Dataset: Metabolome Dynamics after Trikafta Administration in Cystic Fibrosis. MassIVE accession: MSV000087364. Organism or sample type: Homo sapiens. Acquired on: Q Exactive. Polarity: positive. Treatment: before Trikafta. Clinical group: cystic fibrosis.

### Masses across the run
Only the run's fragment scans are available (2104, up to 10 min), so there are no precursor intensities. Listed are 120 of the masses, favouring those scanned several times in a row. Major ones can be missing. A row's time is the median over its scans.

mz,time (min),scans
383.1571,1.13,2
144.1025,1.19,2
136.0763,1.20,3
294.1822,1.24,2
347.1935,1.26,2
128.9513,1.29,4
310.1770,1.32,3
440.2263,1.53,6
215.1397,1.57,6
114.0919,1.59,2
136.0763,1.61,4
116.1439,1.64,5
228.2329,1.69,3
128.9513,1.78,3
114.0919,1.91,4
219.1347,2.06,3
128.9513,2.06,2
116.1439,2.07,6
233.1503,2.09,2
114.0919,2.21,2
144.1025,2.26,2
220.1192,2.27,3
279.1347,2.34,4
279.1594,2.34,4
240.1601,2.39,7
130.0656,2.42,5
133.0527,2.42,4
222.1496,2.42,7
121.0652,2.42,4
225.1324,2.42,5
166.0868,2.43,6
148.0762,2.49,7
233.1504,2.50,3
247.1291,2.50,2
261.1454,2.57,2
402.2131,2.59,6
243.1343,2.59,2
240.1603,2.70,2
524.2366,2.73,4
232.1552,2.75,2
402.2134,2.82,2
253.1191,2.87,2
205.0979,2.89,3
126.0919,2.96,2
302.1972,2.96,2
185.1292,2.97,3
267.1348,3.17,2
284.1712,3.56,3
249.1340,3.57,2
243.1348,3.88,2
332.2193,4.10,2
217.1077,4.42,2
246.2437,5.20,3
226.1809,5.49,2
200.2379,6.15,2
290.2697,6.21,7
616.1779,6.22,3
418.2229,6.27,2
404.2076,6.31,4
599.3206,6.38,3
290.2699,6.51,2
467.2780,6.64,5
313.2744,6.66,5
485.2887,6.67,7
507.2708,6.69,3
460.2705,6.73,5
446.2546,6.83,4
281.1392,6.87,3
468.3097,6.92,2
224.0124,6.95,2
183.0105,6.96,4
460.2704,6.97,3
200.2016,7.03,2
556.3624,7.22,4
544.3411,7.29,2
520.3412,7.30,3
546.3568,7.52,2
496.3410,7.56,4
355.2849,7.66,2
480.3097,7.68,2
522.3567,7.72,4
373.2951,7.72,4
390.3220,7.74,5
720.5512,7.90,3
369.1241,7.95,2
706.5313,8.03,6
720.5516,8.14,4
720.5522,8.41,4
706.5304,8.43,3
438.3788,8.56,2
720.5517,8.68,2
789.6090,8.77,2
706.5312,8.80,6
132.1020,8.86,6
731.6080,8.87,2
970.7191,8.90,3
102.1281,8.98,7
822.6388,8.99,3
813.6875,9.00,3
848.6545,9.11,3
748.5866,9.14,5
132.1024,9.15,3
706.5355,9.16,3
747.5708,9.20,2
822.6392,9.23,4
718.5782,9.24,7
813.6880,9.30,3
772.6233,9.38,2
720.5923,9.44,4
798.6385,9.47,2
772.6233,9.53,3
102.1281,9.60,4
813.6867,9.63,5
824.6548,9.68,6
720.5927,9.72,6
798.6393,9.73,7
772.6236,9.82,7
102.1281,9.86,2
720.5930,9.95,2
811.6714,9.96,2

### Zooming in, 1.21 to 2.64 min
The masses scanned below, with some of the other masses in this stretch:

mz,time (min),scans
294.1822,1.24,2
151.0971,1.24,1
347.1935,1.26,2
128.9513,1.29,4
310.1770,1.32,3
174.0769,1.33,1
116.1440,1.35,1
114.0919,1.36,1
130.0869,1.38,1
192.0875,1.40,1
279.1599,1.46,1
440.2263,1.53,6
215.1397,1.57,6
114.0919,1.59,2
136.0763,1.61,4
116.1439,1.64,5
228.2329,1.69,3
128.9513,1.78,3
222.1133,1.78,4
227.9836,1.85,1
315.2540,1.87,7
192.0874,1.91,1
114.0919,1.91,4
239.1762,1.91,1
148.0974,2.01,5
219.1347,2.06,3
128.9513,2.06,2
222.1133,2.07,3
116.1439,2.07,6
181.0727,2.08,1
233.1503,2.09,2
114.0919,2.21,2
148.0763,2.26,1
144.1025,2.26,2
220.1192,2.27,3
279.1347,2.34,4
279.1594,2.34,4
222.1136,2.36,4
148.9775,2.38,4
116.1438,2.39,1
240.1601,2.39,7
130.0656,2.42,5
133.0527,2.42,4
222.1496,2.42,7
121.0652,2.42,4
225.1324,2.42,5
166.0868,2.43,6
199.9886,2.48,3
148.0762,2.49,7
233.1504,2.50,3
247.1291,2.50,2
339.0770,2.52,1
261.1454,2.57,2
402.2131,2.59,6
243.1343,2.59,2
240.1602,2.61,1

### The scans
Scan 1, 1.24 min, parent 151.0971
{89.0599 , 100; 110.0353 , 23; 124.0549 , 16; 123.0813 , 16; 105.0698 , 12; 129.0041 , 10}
Likely Triethylene glycol, OCCOCCOCCO (C6H14O4, [M+H]+). Class: Organooxygen compounds.
Structure candidates for C6H14O4 [M+H]+, most likely first:
- 0.78 Triethylene glycol, OCCOCCOCCO
- 0.22 not listed
Peaks:
- 89.0599 C4H9O2+ from *CCOCCO

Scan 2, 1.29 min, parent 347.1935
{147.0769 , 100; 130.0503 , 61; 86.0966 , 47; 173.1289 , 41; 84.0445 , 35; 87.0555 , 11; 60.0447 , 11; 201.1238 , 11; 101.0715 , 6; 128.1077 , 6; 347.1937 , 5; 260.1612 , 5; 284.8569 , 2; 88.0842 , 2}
Ion C14H27N4O6+, likely [M+H]+ of C14H26N4O6; structure open. Class: Polypeptides.
Peaks:
- 347.1937 C14H27N4O6+ (precursor)
- 260.1612 C11H22N3O4+ (C3H5NO2 lost)
- 201.1238 C9H17N2O3+
- 173.1289 C8H17N2O2+
- 147.0769 C5H11N2O3+
- 130.0503 C5H8NO3+
- 128.1077 C7H14NO+
- 101.0715 C4H9N2O+
- 87.0555 C3H7N2O+
- 86.0966 C5H12N+
- 84.0445 C4H6NO+
- 60.0447 C2H6NO+

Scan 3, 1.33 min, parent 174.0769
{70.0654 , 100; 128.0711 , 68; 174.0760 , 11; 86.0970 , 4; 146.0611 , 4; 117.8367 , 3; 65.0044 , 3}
Ion C7H12NO4+, likely [M+H]+ of C7H11NO4; structure open. Class: Carboxylic acids and derivatives.
Structure candidates for C7H11NO4 [M+H]+, most likely first:
- 0.10 1-(methoxycarbonylamino)cyclobutane-1-carboxylic acid, COC(=O)NC1(C(=O)O)CCC1
- 0.90 not listed
Peaks:
- 174.0760 C7H12NO4+ (precursor)
- 128.0711 C6H10NO2+ (CH2O2 lost)
- 86.0970 C5H12N+ (C2O4 lost)
- 70.0654 C4H8N+

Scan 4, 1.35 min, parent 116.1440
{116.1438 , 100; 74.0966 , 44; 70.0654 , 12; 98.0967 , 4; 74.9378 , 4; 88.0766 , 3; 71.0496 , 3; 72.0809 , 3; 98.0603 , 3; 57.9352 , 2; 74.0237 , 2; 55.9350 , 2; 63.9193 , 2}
Ion C7H18N+, likely [M+H]+ of C7H17N; structure open. Class: Organonitrogen compounds.
Structure candidates for C7H17N [M+H]+, most likely first:
- 0.09 N,N-diethylpropan-2-amine, CCN(CC)C(C)C
- 0.08 N-methyl-N-propan-2-ylpropan-2-amine, CC(C)N(C)C(C)C
- 0.06 CCCN(CC)CC
- 0.04 methanidyl(dipropyl)azanium, [CH2-][NH+](CCC)CCC
- 0.73 not listed
Peaks:
- 116.1438 C7H18N+ (precursor)
- 74.0966 C4H12N+ (C3H6 lost)
- 72.0809 C4H10N+ (C3H8 lost)

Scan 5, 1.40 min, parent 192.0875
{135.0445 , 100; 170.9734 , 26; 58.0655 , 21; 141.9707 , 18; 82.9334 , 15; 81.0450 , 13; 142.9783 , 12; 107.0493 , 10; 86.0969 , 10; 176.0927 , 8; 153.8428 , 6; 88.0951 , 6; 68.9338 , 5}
Ion formula probably C7H14NO5+. This ion alone may not settle the call. Some main peaks are unassigned, so the spectrum may be mixed.

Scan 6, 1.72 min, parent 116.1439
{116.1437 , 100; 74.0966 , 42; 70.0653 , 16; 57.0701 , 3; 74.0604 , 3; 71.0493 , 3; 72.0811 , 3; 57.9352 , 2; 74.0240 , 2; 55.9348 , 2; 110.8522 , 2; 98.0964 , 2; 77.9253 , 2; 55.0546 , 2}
Ion C7H18N+, likely [M+H]+ of C7H17N; structure open. Class: Organonitrogen compounds.
Structure candidates for C7H17N [M+H]+, most likely first:
- 0.09 N,N-diethylpropan-2-amine, CCN(CC)C(C)C
- 0.08 N-methyl-N-propan-2-ylpropan-2-amine, CC(C)N(C)C(C)C
- 0.06 CCCN(CC)CC
- 0.04 methanidyl(dipropyl)azanium, [CH2-][NH+](CCC)CCC
- 0.73 not listed
Peaks:
- 116.1437 C7H18N+ (precursor)
- 74.0966 C4H12N+ (C3H6 lost)
- 72.0811 C4H10N+ (C3H8 lost)
- 57.0701 C4H9+ (C3H9N lost)
- 55.0546 C4H7+

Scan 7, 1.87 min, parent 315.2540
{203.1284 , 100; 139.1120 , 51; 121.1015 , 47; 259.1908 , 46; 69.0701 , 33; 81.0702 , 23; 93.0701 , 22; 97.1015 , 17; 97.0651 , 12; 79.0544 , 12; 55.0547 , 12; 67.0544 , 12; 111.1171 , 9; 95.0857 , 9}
Putatively Dibutyl sebacate (C18H34O4, [M+H]+): CCCCOC(=O)CCCCCCCCC(=O)OCCCC. Class: Fatty Acyls.
Peaks:
- 259.1908 C14H27O4+ from *OC(=O)CCCCCCCCC(=O)OCCCC
- 203.1284 C10H19O4+
- 139.1120 C9H15O+
- 121.1015 C9H13+
- 111.1171 C8H15+
- 97.1015 C7H13+
- 97.0651 C6H9O+
- 95.0857 C7H11+
- 93.0701 C7H9+
- 81.0702 C6H9+
- 79.0544 C6H7+
- 69.0701 C5H9+
- 67.0544 C5H7+
- 55.0547 C4H7+

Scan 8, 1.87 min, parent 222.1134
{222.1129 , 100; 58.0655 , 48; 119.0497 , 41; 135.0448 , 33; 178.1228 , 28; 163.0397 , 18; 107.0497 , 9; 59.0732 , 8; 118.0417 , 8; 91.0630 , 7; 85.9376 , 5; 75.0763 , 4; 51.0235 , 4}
Ion formula C12H16NO3+; adduct and structure open.
Peaks:
- 222.1129 C12H16NO3+ (precursor)
- 178.1228 C11H16NO+ (CO2 lost)
- 163.0397 C9H7O3+ (C3H9N lost)
- 135.0448 C8H7O2+ (C4H9NO lost)
- 119.0497 C8H7O+
- 118.0417 C8H6O+•
- 107.0497 C7H7O+
- 58.0655 C3H8N+
- 51.0235 C4H3+

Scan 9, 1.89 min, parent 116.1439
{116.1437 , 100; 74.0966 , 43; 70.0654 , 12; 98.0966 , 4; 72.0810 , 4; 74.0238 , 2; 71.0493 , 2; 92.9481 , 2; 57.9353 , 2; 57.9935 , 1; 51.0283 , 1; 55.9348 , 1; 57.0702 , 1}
Ion C7H18N+, likely [M+H]+ of C7H17N; structure open. Class: Organonitrogen compounds.
Structure candidates for C7H17N [M+H]+, most likely first:
- 0.10 N,N-diethylpropan-2-amine, CCN(CC)C(C)C
- 0.06 CCCN(CC)CC
- 0.84 not listed
Peaks:
- 116.1437 C7H18N+ (precursor)
- 74.0966 C4H12N+ (C3H6 lost)
- 72.0810 C4H10N+ (C3H8 lost)

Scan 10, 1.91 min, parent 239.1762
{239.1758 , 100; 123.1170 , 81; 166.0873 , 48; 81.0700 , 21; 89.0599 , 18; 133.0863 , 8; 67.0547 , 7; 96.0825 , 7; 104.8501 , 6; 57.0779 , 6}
Ion C13H23N2O2+, likely [M+H]+ of C13H22N2O2; structure open.
Structure candidates for C13H22N2O2 [M+H]+, most likely first:
- 0.49 1-(2,2,6,6-tetramethylpiperidin-4-yl)pyrrolidine-2,5-dione, CC1(C)CC(N2C(=O)CCC2=O)CC(C)(C)N1
- 0.12 1-(2,2,6,6-tetramethylpiperidin-4-yl)pyrrolidine-2,4-dione, CC1(C)CC(N2CC(=O)CC2=O)CC(C)(C)N1
- 0.04 3-(2,2,6,6-tetramethylpiperidin-4-yl)pyrrolidine-2,5-dione, CC1(C)CC(C2CC(=O)NC2=O)CC(C)(C)N1
- 0.35 not listed
Peaks:
- 239.1758 C13H23N2O2+ (precursor)
- 166.0873 C9H12NO2+ (C4H11N lost)
- 123.1170 C9H15+
- 81.0700 C6H9+
- 67.0547 C5H7+

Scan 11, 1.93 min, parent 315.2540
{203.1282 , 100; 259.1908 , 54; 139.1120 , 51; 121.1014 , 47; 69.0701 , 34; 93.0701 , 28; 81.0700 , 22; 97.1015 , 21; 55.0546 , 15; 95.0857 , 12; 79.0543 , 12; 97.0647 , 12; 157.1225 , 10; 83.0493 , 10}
Neutral formula C18H34O4 ([M+H]+); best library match Dibutyl sebacate, SMILES CCCCOC(=O)CCCCCCCCC(=O)OCCCC. Stereochemistry is not determined. Belongs to Fatty Acyls.
Peaks:
- 259.1908 C14H27O4+ from *OC(=O)CCCCCCCCC(=O)OCCCC
- 203.1282 C10H19O4+
- 157.1225 C9H17O2+ from *CCCCC(=O)OCCCC
- 139.1120 C9H15O+
- 121.1014 C9H13+
- 97.1015 C7H13+
- 97.0647 C6H9O+
- 95.0857 C7H11+
- 93.0701 C7H9+
- 83.0493 C5H7O+
- 81.0700 C6H9+
- 79.0543 C6H7+
- 69.0701 C5H9+
- 55.0546 C4H7+

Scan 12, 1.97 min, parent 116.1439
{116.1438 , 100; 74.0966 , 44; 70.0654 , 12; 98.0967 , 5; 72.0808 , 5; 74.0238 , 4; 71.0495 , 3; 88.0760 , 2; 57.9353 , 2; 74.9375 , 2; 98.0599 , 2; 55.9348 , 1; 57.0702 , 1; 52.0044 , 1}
Ion C7H18N+, likely [M+H]+ of C7H17N; structure open. Class: Organonitrogen compounds.
Structure candidates for C7H17N [M+H]+, most likely first:
- 0.09 N,N-diethylpropan-2-amine, CCN(CC)C(C)C
- 0.08 N-methyl-N-propan-2-ylpropan-2-amine, CC(C)N(C)C(C)C
- 0.06 CCCN(CC)CC
- 0.04 methanidyl(dipropyl)azanium, [CH2-][NH+](CCC)CCC
- 0.73 not listed
Peaks:
- 116.1438 C7H18N+ (precursor)
- 74.0966 C4H12N+ (C3H6 lost)
- 72.0808 C4H10N+ (C3H8 lost)

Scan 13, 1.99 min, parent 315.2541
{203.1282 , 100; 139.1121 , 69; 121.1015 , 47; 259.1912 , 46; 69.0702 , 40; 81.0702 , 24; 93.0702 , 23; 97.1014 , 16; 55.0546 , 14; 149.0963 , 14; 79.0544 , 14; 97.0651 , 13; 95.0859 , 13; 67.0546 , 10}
Putatively Dibutyl sebacate (C18H34O4, [M+H]+): C(=O)(CCCCCCCCC(=O)OCCCC)OCCCC. Class: Fatty Acyls.
Peaks:
- 259.1912 C14H27O4+ from *OC(=O)CCCCCCCCC(=O)OCCCC
- 203.1282 C10H19O4+
- 149.0963 C10H13O+
- 139.1121 C9H15O+
- 121.1015 C9H13+
- 97.1014 C7H13+
- 97.0651 C6H9O+
- 95.0859 C7H11+
- 93.0702 C7H9+
- 81.0702 C6H9+
- 79.0544 C6H7+
- 69.0702 C5H9+
- 67.0546 C5H7+
- 55.0546 C4H7+

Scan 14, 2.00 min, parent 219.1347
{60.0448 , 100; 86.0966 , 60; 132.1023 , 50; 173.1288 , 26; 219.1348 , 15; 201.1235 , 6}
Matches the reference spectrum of Serylleucine. Formula C9H18N2O4, ion [M+H]+, structure CC(C)CC(NC(=O)C(N)CO)C(=O)O. A positional isomer or stereoisomer could give the same spectrum. Compound class: Organic acids and derivatives / Carboxylic acids and derivatives.
Peaks:
- 219.1348 C9H19N2O4+ (precursor)
- 201.1235 C9H17N2O3+ (H2O lost)
- 173.1288 C8H17N2O2+ (CH2O2 lost)
- 132.1023 C6H14NO2+ (C3H5NO2 lost)
- 86.0966 C5H12N+
- 60.0448 C2H6NO+

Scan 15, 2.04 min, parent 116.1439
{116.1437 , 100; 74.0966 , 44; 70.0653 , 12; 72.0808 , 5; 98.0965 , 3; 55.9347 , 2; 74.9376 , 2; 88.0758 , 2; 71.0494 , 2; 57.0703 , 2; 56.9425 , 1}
Ion C7H18N+, likely [M+H]+ of C7H17N; structure open. Class: Organonitrogen compounds.
Structure candidates for C7H17N [M+H]+, most likely first:
- 0.09 N,N-diethylpropan-2-amine, CCN(CC)C(C)C
- 0.08 N-methyl-N-propan-2-ylpropan-2-amine, CC(C)N(C)C(C)C
- 0.06 CCCN(CC)CC
- 0.04 methanidyl(dipropyl)azanium, [CH2-][NH+](CCC)CCC
- 0.73 not listed
Peaks:
- 116.1437 C7H18N+ (precursor)
- 74.0966 C4H12N+ (C3H6 lost)
- 72.0808 C4H10N+ (C3H8 lost)
- 57.0703 C4H9+ (C3H9N lost)

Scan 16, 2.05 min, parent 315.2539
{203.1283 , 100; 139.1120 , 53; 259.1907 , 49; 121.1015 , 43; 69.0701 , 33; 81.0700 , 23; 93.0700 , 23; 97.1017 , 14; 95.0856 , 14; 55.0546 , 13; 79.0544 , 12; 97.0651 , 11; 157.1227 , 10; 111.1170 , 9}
Neutral formula C18H34O4 ([M+H]+); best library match Dibutyl sebacate, SMILES CCCCOC(=O)CCCCCCCCC(=O)OCCCC. No standard was run, so an isomer is possible. (Lipids and lipid-like molecules / Fatty Acyls).
Peaks:
- 259.1907 C14H27O4+ from *OC(=O)CCCCCCCCC(=O)OCCCC
- 203.1283 C10H19O4+
- 157.1227 C9H17O2+ from *CCCCC(=O)OCCCC
- 139.1120 C9H15O+
- 121.1015 C9H13+
- 111.1170 C8H15+
- 97.1017 C7H13+
- 97.0651 C6H9O+
- 95.0856 C7H11+
- 93.0700 C7H9+
- 81.0700 C6H9+
- 79.0544 C6H7+
- 69.0701 C5H9+
- 55.0546 C4H7+

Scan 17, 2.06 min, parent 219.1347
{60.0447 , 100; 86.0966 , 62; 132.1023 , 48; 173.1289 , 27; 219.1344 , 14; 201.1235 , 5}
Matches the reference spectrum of Serylleucine. Formula C9H18N2O4, ion [M+H]+, structure CC(C)CC(NC(=O)C(N)CO)C(=O)O. No standard was run, so an isomer is possible. Compound class: Organic acids and derivatives / Carboxylic acids and derivatives.
Peaks:
- 219.1344 C9H19N2O4+ (precursor)
- 201.1235 C9H17N2O3+ (H2O lost)
- 173.1289 C8H17N2O2+ (CH2O2 lost)
- 132.1023 C6H14NO2+ (C3H5NO2 lost)
- 86.0966 C5H12N+
- 60.0447 C2H6NO+

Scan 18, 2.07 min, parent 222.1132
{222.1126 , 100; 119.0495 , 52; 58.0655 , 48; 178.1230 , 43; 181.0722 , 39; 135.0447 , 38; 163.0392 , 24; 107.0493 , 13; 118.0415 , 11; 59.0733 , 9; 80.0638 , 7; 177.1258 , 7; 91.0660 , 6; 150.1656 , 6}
Ion formula C12H16NO3+; adduct and structure open.
Peaks:
- 222.1126 C12H16NO3+ (precursor)
- 178.1230 C11H16NO+ (CO2 lost)
- 163.0392 C9H7O3+ (C3H9N lost)
- 135.0447 C8H7O2+ (C4H9NO lost)
- 119.0495 C8H7O+
- 118.0415 C8H6O+•
- 107.0493 C7H7O+
- 58.0655 C3H8N+

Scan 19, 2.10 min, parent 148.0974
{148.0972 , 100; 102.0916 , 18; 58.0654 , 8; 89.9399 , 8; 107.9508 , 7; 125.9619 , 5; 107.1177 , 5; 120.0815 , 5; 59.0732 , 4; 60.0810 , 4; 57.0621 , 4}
Ion formula C6H14NO3+; adduct and structure open.
Peaks:
- 148.0972 C6H14NO3+ (precursor)
- 102.0916 C5H12NO+ (CH2O2 lost)
- 60.0810 C3H10N+ (C3H4O3 lost)
- 58.0654 C3H8N+ (C3H6O3 lost)

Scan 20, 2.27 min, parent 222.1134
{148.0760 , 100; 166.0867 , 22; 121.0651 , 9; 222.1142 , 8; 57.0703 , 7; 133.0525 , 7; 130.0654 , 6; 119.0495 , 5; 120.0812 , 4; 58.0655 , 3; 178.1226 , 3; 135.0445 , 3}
Ion formula C12H16NO3+; adduct and structure open.
Peaks:
- 222.1142 C12H16NO3+ (precursor)
- 166.0867 C9H12NO2+ (C3H4O lost)
- 148.0760 C9H10NO+ (C3H6O2 lost)
- 130.0654 C9H8N+ (C3H8O3 lost)
- 121.0651 C8H9O+
- 120.0812 C8H10N+
- 119.0495 C8H7O+
- 57.0703 C4H9+

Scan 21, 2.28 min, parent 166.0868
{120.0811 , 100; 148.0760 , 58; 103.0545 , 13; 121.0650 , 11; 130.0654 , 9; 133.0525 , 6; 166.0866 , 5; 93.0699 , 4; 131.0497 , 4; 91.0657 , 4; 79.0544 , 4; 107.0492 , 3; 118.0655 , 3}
Ion formula C9H12NO2+; adduct and structure open. May be an in-source fragment.
Peaks:
- 166.0866 C9H12NO2+ (precursor)
- 148.0760 C9H10NO+ (H2O lost)
- 130.0654 C9H8N+ (2 H2O lost)
- 121.0650 C8H9O+ (CH3NO lost)
- 120.0811 C8H10N+ (CH2O2 lost)
- 103.0545 C8H7+ (CH5NO2 lost)
- 93.0699 C7H9+ (C2H3NO2 lost)

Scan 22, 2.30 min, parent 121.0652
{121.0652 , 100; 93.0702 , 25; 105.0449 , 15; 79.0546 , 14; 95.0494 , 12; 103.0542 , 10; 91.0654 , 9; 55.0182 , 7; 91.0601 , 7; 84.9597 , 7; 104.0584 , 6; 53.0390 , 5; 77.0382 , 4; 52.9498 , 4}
Ion formula C8H9O+; adduct and structure open.
Peaks:
- 121.0652 C8H9O+ (precursor)
- 103.0542 C8H7+ (H2O lost)
- 95.0494 C6H7O+ (C2H2 lost)
- 93.0702 C7H9+ (CO lost)
- 79.0546 C6H7+ (C2H2O lost)
- 77.0382 C6H5+ (C2H4O lost)
- 55.0182 C3H3O+ (C5H6 lost)
- 53.0390 C4H5+ (C4H4O lost)

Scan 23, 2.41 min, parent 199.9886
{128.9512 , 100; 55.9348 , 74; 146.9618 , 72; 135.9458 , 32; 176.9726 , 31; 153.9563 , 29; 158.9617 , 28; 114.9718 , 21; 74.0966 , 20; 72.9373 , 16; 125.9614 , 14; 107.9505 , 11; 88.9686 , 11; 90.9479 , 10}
Reads as inorganic or metal-containing ion.

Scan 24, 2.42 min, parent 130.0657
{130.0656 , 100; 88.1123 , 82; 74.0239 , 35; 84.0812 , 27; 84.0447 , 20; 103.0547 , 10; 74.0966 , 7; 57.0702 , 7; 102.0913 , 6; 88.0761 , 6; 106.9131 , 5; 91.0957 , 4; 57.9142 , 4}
Ion formula C9H8N+; adduct and structure open. This ion alone may not settle the call.

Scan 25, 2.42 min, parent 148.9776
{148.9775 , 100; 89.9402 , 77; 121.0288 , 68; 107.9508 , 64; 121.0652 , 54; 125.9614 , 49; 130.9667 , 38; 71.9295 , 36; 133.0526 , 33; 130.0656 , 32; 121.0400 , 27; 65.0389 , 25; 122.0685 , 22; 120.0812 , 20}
Reads as inorganic or metal-containing ion. A better scan would help confirm this.

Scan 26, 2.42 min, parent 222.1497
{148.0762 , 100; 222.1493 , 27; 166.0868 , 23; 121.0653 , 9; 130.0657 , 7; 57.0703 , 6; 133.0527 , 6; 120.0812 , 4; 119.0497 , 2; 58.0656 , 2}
Ion formula C13H20NO2+; adduct and structure open. Class: Benzene and substituted derivatives.
Peaks:
- 222.1493 C13H20NO2+ (precursor)
- 166.0868 C9H12NO2+ (C4H8 lost)
- 148.0762 C9H10NO+ (C4H10O lost)
- 121.0653 C8H9O+
- 120.0812 C8H10N+
- 57.0703 C4H9+

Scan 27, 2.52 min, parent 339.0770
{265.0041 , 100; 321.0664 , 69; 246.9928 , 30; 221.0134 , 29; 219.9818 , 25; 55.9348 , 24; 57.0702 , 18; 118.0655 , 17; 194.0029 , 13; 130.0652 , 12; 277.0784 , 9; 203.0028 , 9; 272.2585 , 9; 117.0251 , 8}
Neutral losses: H2O to 321.0664. Tentative formulas, best first: C13H15N4O5S+ 0.58. Top candidate: [M+H]+ of C13H14N4O5S. Under C13H15N4O5S+: assigned ions: 321.0664 C13H13N4O4S+, 265.0041 C9H5N4O4S+, 221.0134 C8H5N4O2S+, 194.0029 C7H4N3O2S+, 130.0652 C9H8N+, 118.0655 C8H8N+, 57.0702 C4H9+.

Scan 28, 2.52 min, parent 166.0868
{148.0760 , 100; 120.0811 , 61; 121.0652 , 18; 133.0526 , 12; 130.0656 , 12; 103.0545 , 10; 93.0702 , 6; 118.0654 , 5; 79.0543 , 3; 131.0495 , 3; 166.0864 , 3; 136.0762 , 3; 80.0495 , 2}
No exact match. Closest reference: Pycnarrhine, COc1cc2c(cc1O)C=[N+](C)CC2 ([M]+ 192.1019), shifted by -26.0157 (-C2H2). Ion formula C9H12NO2+. Treat the relationship as a lead only.
Peaks:
- 166.0864 C9H12NO2+ (precursor)
- 148.0760 C9H10NO+ (H2O lost)
- 133.0526 C8H7NO+•
- 131.0495 C9H7O+ (H2O + NH3 lost)
- 130.0656 C9H8N+ (2 H2O lost)
- 121.0652 C8H9O+ (CH3NO lost)
- 120.0811 C8H10N+ (CH2O2 lost)
- 118.0654 C8H8N+ (CH4O2 lost)
- 103.0545 C8H7+ (CH5NO2 lost)
- 80.0495 C5H6N+ (C4H6O2 lost)

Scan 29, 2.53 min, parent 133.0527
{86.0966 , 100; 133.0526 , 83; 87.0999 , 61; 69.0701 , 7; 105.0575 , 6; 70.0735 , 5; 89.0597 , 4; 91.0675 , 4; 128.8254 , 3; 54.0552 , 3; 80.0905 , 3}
Low-mass fragments fit 69.0701 C5H9+.

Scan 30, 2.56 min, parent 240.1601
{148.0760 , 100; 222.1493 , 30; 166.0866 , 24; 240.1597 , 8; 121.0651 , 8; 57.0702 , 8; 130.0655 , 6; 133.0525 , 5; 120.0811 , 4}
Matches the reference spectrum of Salbutamol. Formula C13H21NO3, ion [M+H]+, structure c1(CO)cc(C(O)CNC(C)(C)C)ccc1O. Isomers are not excluded. (Benzenoids > Benzene and substituted derivatives).
Peaks:
- 240.1597 C13H22NO3+ (precursor)
- 222.1493 C13H20NO2+ (H2O lost)
- 166.0866 C9H12NO2+ (C4H10O lost)
- 130.0655 C9H8N+
- 121.0651 C8H9O+
- 120.0811 C8H10N+
- 57.0702 C4H9+ from *C(C)(C)C

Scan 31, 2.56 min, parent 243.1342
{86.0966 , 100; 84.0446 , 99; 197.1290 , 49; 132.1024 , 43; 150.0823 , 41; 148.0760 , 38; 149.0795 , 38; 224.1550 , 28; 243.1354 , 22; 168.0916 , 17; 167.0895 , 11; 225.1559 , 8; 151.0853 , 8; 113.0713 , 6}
Ion C11H19N2O4+, likely [M+H]+ of C11H18N2O4; structure open. Class: Carboxylic acids and derivatives.
Structure candidates for C11H18N2O4 [M+H]+, most likely first:
- 0.13 Pyroglutamylleucine, CC(C)CC(NC(=O)C1CCC(=O)N1)C(=O)O
- 0.04 PyroglutamylIsoleucine, CCC(C)C(NC(=O)C1CCC(=O)N1)C(=O)O
- 0.03 CC=C(NC=O)C(=O)NC(CC(C)C)C(=O)O (in silico)
- 0.80 not listed
Peaks:
- 243.1354 C11H19N2O4+ (precursor)
- 197.1290 C10H17N2O2+ (CH2O2 lost)
- 148.0760 C9H10NO+
- 132.1024 C6H14NO2+
- 113.0713 C5H9N2O+
- 86.0966 C5H12N+
- 84.0446 C4H6NO+

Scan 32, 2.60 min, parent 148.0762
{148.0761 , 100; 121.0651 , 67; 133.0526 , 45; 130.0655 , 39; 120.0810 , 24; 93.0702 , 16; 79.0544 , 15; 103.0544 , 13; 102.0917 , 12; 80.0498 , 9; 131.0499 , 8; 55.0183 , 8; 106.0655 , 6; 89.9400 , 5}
Ion formula C9H10NO+; adduct and structure open. May be an in-source fragment.
Peaks:
- 148.0761 C9H10NO+ (precursor)
- 133.0526 C8H7NO+•
- 131.0499 C9H7O+ (NH3 lost)
- 130.0655 C9H8N+ (H2O lost)
- 121.0651 C8H9O+ (HCN lost)
- 120.0810 C8H10N+ (CO lost)
- 106.0655 C7H8N+ (C2H2O lost)
- 103.0544 C8H7+ (CH3NO lost)
- 93.0702 C7H9+ (C2HNO lost)
- 80.0498 C5H6N+ (C4H4O lost)
- 79.0544 C6H7+ (C3H3NO lost)
- 55.0183 C3H3O+ (C6H7N lost)

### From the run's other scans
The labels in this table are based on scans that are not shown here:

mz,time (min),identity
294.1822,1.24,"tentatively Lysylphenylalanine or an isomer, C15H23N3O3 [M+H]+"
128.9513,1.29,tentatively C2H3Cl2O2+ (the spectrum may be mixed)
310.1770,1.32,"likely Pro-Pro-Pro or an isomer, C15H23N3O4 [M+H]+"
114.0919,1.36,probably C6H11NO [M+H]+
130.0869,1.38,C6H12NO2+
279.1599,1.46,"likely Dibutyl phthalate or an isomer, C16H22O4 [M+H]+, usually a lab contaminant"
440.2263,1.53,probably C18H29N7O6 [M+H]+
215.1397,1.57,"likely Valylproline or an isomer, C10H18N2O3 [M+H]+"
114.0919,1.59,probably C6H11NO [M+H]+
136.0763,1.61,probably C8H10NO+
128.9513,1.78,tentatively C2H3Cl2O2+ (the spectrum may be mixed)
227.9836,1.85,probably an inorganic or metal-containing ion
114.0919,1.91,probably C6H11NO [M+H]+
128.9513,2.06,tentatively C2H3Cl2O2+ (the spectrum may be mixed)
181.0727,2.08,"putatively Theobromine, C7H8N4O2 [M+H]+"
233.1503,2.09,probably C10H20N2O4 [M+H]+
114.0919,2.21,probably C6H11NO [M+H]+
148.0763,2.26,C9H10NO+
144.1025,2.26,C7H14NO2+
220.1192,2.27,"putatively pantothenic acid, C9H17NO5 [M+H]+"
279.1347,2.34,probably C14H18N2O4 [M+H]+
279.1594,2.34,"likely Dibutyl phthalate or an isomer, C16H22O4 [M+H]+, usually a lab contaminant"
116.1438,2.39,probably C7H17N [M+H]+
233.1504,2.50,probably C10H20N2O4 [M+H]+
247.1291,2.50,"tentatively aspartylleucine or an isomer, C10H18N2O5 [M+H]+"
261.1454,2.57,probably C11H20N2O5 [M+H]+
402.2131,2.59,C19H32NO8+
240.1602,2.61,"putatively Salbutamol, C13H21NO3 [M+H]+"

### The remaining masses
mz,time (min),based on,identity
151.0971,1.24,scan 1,"likely Triethylene glycol, C6H14O4 [M+H]+, usually a lab contaminant"
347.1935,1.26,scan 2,probably C14H26N4O6 [M+H]+
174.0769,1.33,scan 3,probably C7H11NO4 [M+H]+
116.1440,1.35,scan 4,probably C7H17N [M+H]+
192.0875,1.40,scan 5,tentatively C7H14NO5+ (the spectrum may be mixed)
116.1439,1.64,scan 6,probably C7H17N [M+H]+
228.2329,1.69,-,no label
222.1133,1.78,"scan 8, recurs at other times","C12H16NO3+ (perhaps background, or a peak's tail)"
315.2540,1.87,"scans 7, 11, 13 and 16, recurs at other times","putatively Dibutyl sebacate, C18H34O4 [M+H]+, usually a lab contaminant (perhaps background, or a peak's tail)"
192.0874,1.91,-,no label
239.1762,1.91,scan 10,probably C13H22N2O2 [M+H]+
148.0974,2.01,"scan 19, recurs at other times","C6H14NO3+ (perhaps background, or a peak's tail)"
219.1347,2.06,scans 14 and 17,"putatively Serylleucine or an isomer, C9H18N2O4 [M+H]+"
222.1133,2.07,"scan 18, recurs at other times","C12H16NO3+ (perhaps background, or a peak's tail)"
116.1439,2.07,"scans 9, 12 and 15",probably C7H17N [M+H]+
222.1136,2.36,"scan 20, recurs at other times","C12H16NO3+ (perhaps background, or a peak's tail)"
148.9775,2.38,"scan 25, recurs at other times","probably an inorganic or metal-containing ion (perhaps background, or a peak's tail)"
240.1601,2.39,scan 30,"putatively Salbutamol, C13H21NO3 [M+H]+"
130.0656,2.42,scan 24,probably C9H8N+
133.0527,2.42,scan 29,no label
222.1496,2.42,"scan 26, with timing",probably [M+H-H2O]+ of the molecule that gives 240.1601 (putatively Salbutamol)
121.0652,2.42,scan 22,C8H9O+
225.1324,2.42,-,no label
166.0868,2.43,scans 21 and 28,C9H12NO2+
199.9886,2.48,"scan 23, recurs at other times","probably an inorganic or metal-containing ion (perhaps background, or a peak's tail)"
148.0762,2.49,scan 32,C9H10NO+
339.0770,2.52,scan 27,no label
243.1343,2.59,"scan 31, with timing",probably [M+H-H2O]+ of the molecule that gives 261.1454 (C11H20N2O5)

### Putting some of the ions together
- At 2.39 min, 2 masses probably come from one molecule, putatively Salbutamol (C13H21NO3): 240.1601 [M+H]+ and 222.1496 [M+H-H2O]+.
- At 2.57 min, 2 masses probably come from one molecule, C11H20N2O5: 261.1454 [M+H]+ and 243.1343 [M+H-H2O]+.